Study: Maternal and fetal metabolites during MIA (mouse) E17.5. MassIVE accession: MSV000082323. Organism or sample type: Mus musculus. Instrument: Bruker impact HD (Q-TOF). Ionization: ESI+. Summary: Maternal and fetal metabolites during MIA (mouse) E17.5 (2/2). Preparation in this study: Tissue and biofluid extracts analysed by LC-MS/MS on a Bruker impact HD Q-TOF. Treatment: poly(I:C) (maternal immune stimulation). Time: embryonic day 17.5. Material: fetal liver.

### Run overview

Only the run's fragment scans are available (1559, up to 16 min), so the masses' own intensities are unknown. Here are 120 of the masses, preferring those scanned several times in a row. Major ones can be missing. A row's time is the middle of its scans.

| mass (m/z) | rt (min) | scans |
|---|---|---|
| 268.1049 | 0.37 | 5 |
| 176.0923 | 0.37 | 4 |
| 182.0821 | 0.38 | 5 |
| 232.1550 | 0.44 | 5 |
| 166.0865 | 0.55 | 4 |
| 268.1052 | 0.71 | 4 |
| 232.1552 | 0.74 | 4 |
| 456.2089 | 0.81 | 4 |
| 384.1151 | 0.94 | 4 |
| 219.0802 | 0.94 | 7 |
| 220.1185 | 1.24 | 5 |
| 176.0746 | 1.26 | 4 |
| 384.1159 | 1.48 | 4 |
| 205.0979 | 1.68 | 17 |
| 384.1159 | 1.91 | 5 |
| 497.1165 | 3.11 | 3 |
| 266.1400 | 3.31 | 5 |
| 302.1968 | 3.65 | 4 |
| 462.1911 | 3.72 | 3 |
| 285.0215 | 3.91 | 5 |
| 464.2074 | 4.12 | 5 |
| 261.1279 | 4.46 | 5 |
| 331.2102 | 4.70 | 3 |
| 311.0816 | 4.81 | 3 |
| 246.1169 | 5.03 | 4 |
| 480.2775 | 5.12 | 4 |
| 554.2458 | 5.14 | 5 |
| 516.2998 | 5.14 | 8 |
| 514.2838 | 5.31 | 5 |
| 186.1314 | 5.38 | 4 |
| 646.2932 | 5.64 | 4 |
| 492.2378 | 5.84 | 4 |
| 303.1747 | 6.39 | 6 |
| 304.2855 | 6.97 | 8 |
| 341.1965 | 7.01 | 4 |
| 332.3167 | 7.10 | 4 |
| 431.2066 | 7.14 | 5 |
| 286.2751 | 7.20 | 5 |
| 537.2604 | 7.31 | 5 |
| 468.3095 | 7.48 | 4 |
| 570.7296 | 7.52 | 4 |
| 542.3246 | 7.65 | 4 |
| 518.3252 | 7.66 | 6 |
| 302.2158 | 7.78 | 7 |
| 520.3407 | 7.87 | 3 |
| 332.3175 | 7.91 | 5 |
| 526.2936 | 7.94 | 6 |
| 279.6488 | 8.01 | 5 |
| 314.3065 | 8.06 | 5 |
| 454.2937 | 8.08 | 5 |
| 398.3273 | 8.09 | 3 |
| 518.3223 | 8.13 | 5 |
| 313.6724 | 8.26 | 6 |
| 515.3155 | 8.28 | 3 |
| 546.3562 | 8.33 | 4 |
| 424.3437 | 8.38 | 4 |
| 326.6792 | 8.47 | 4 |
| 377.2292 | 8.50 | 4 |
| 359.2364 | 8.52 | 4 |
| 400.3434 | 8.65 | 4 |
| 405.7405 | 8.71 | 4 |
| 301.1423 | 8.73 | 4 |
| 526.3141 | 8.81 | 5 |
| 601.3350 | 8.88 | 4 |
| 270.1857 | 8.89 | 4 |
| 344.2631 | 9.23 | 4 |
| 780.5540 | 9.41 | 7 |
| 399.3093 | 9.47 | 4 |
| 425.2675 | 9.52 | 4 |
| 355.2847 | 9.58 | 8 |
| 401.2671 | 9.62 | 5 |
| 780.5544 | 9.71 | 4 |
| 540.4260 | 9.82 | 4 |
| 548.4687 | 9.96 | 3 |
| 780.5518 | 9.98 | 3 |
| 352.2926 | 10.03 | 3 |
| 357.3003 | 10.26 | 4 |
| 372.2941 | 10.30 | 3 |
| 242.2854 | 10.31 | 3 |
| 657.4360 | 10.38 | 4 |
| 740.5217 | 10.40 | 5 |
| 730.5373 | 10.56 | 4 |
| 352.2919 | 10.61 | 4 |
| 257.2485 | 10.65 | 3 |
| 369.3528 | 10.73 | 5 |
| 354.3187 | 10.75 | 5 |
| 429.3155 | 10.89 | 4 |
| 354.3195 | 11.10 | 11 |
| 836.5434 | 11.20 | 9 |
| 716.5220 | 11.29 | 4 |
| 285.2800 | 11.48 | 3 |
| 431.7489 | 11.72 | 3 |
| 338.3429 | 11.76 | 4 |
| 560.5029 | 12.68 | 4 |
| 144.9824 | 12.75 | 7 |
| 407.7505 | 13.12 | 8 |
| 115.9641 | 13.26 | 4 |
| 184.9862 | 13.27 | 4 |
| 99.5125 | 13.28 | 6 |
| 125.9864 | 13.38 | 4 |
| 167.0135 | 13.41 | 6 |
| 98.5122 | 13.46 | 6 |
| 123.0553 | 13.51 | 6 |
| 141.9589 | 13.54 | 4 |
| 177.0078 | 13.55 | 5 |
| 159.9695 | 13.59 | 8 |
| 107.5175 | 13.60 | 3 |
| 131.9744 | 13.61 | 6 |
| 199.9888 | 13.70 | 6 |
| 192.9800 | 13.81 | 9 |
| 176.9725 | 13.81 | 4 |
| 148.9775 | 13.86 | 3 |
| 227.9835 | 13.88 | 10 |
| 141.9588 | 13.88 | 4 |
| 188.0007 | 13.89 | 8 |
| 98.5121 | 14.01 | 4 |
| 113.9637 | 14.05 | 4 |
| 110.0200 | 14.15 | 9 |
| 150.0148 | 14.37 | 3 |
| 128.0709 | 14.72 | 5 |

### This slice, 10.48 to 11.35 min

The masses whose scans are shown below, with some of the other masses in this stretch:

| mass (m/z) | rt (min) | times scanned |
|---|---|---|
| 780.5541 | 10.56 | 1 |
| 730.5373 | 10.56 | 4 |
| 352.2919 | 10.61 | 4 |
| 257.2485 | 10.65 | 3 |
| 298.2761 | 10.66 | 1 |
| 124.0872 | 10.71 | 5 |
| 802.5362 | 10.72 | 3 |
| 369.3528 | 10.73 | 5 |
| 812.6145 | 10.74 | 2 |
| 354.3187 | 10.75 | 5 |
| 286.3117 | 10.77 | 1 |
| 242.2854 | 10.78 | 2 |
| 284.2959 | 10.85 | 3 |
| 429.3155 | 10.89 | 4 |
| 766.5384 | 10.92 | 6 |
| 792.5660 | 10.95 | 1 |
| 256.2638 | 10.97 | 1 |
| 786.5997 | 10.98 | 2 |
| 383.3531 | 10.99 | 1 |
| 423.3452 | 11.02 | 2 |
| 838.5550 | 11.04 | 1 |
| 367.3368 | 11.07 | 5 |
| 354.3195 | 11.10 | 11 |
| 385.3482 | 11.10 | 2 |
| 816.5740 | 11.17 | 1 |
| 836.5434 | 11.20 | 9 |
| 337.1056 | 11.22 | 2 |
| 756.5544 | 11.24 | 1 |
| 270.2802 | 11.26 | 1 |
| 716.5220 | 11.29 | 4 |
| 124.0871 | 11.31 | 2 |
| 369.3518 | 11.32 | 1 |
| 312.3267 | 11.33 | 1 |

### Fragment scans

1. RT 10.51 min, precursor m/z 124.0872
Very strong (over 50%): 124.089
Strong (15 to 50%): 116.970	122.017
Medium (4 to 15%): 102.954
Ion formula probably C6H10N3+.

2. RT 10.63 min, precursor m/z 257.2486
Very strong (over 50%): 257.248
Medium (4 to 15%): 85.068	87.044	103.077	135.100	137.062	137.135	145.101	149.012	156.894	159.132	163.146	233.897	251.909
Ion formula C16H33O2+; adduct and structure open. This scan alone may not settle the call.

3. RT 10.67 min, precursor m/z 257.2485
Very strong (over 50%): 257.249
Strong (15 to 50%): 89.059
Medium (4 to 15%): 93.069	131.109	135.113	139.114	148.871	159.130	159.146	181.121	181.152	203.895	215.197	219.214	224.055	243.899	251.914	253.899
Ion C16H33O2+, likely [M+H]+ of C16H32O2; structure open.

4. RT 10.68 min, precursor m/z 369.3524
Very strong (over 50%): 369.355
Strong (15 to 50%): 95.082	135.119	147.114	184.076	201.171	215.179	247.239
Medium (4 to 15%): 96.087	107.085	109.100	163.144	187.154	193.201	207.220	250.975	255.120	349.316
Small ions: 163.144 C7H19N2O2+.

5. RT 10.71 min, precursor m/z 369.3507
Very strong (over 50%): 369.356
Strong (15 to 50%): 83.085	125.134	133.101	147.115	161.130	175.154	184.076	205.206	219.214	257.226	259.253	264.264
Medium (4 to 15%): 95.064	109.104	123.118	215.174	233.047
Small ions: 133.101 C10H13+, 123.118 C9H15+.

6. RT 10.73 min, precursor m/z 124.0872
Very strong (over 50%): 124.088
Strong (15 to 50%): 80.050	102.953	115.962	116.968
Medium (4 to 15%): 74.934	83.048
Ion formula C6H10N3+; adduct and structure open. This scan alone may not settle the call.

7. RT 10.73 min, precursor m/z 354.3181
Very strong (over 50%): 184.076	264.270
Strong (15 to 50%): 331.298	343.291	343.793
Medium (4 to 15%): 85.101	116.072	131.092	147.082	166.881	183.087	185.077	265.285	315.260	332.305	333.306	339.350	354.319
Small ions: 116.072 C5H10NO2+, 85.101 C6H13+.

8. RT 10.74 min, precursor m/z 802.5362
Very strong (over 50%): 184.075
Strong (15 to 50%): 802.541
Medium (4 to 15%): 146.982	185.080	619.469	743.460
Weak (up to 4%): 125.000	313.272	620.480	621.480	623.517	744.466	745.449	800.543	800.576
Ion C46H77NO8P+, likely [M+H]+ of C46H76NO8P; structure open. Estimated probability 0.72. Class: Glycerophospholipids.
Peak assignments: 802.541 precursor; 184.075 C5H15NO4P+

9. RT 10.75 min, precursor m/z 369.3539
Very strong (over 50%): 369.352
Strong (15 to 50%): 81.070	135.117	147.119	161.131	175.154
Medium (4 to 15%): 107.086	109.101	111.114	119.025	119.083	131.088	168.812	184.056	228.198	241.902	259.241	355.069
Ion formula C27H45+; adduct and structure open. This scan alone may not settle the call.

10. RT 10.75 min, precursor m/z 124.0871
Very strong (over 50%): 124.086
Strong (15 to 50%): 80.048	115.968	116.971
Ion formula C6H10N3+; adduct and structure open. This scan alone may not settle the call.

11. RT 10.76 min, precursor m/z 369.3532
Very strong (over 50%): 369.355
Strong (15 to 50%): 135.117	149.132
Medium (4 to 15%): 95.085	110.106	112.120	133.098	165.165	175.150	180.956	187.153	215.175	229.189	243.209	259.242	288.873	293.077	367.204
Ion formula probably C27H45+.

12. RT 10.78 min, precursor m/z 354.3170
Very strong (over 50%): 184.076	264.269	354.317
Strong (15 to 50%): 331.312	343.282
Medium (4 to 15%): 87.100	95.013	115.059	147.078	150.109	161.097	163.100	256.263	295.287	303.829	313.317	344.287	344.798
Small ions: 95.013 C5H3O2+.

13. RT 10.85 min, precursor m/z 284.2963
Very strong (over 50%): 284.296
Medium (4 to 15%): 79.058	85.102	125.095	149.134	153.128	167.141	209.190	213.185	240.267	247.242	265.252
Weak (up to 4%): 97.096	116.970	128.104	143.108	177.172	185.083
Ion formula probably C18H38NO+. This scan alone may not settle the call.

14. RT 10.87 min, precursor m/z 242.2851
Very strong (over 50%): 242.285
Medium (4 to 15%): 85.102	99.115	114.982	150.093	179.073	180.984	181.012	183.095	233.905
Ion formula C16H36N+; adduct and structure open.

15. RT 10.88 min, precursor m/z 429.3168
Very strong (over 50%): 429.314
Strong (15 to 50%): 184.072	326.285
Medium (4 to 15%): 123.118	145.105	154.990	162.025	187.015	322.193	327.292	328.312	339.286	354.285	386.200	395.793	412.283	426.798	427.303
Mass differences fit C2H5NO2 to 354.285. Small ions: 123.118 C9H15+.

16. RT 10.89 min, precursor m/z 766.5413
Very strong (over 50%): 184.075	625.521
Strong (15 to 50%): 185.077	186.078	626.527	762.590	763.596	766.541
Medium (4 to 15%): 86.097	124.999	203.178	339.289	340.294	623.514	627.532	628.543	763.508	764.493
Ion formula C43H77NO8P+; adduct and structure open. Estimated probability 0.93. Class: Glycerophospholipids. This scan alone may not settle the call.
Peak assignments: 626.527 C37H73NO4P+; 625.521 C41H69O4+; 339.289 C21H39O3+; 184.075 C5H15NO4P+; 86.097 C5H12N+

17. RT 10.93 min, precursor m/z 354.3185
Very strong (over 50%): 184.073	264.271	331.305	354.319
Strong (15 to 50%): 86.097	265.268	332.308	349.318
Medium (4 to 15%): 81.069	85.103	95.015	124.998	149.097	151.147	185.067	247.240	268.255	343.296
Small ions: 149.097 C10H13O+, 86.097 C5H12N+.

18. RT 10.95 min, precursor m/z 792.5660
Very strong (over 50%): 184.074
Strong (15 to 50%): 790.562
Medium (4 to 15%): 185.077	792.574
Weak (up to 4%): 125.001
Probably PC 34:2;O2, C42H80NO10P, as [M+H]+. What was isolated is the M+2 isotope of that ion. Estimated probability 0.73.

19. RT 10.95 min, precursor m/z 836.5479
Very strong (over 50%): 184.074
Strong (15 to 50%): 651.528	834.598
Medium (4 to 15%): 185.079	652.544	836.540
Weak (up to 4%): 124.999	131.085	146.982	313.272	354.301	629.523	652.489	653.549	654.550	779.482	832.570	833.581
Ion C46H79NO10P+, likely [M+H]+ of C46H78NO10P; structure open. Estimated probability 0.89. Class: Glycerophospholipids. This scan alone may not settle the call.
Peak assignments: 836.540 precursor; 652.544 C39H75NO4P+; 184.074 C5H15NO4P+

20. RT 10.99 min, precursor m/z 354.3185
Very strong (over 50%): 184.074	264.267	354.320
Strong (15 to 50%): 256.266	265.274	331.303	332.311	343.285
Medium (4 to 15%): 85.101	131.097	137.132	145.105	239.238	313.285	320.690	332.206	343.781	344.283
Small ions: 137.132 C10H17+, 85.101 C6H13+.

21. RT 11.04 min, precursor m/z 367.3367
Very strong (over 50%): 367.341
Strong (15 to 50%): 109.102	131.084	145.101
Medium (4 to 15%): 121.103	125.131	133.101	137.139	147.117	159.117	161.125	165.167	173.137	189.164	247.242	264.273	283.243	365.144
Small ions: 159.117 C12H15+, 147.117 C11H15+, 145.101 C11H13+, 133.101 C10H13+, 109.102 C8H13+.

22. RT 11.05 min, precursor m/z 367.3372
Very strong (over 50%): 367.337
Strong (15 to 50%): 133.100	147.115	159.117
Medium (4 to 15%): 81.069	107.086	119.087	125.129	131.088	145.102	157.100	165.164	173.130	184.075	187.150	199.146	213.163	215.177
Ion formula C27H43+; adduct and structure open.

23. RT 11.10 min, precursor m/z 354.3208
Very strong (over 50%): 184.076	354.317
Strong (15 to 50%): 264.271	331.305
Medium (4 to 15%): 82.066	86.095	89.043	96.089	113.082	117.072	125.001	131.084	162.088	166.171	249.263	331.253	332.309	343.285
Small ions: 113.082 C4H9N4+, 82.066 C5H8N+.

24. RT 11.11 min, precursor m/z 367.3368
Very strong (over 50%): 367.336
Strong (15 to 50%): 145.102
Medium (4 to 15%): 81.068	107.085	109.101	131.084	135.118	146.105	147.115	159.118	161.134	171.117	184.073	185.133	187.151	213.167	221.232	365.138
Ion formula C27H43+; adduct and structure open.

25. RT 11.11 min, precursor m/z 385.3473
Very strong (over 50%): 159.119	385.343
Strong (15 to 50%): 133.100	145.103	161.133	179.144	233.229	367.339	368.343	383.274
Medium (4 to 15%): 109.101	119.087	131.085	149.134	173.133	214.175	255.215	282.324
Small ions: 173.133 C13H17+, 161.133 C12H17+, 145.103 C11H13+, 131.085 C10H11+, 109.101 C8H13+.

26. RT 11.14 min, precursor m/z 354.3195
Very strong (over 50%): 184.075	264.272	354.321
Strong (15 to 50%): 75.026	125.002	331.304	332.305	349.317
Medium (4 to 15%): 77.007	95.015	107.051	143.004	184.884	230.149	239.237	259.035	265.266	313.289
No confident match or formula.

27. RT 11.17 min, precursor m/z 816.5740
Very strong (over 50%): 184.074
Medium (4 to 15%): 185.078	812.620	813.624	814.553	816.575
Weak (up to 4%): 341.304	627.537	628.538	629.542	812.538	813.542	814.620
A weak lead: PC 36:3;O2, C44H82NO10P, [M+H]+. Estimated probability 0.57.
Peak assignments: 816.575 precursor; 184.074 C5H15NO4P+

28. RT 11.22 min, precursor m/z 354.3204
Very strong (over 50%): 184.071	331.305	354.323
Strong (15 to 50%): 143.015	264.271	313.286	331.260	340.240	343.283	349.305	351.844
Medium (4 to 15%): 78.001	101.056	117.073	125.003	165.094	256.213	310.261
Unknown.

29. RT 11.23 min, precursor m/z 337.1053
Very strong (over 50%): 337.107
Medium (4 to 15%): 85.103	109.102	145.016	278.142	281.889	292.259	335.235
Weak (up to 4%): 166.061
Ion formula probably C18H18NaO5+.

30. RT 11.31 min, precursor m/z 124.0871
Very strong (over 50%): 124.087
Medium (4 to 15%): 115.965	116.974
Ion formula probably C6H10N3+. This scan alone may not settle the call.

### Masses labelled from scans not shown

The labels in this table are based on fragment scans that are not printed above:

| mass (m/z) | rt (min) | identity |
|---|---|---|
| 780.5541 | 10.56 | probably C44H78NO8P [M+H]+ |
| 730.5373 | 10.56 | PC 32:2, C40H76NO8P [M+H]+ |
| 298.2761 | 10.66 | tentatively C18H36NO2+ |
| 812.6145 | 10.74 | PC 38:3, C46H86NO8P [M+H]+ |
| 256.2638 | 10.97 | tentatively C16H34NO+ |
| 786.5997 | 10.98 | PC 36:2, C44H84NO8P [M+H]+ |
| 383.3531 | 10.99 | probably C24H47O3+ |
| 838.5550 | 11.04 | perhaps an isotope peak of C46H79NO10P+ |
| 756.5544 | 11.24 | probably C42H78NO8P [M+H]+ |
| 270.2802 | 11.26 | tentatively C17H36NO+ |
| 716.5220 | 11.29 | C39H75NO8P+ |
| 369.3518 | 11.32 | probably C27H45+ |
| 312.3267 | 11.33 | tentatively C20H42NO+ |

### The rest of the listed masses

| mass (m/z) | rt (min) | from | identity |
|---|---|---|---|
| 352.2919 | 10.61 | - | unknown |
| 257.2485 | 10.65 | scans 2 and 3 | probably C16H32O2 [M+H]+ |
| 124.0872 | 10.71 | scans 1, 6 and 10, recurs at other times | tentatively C6H10N3+ (perhaps background, or a peak's tail) |
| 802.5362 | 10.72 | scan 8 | probably C46H76NO8P [M+H]+ |
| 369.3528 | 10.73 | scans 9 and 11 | probably C27H45+ |
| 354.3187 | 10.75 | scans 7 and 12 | unknown |
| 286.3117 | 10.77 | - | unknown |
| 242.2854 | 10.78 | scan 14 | probably C16H36N+ |
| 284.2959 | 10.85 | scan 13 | tentatively C18H38NO+ |
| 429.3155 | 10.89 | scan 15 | unknown |
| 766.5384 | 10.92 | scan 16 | probably C43H77NO8P+ |
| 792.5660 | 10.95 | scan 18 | perhaps an isotope peak of C42H81NO10P+ |
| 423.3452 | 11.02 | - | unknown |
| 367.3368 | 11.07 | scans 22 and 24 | probably C27H43+ |
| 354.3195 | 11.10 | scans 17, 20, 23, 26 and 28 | unknown |
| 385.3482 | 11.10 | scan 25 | unknown |
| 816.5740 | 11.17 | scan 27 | tentatively PC 36:3;O2, C44H82NO10P [M+H]+ |
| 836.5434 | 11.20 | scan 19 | probably C46H78NO10P [M+H]+ |
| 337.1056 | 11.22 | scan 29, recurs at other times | tentatively C18H18NaO5+ (perhaps background, or a peak's tail) |
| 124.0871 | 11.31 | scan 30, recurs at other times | tentatively C6H10N3+ (perhaps background, or a peak's tail) |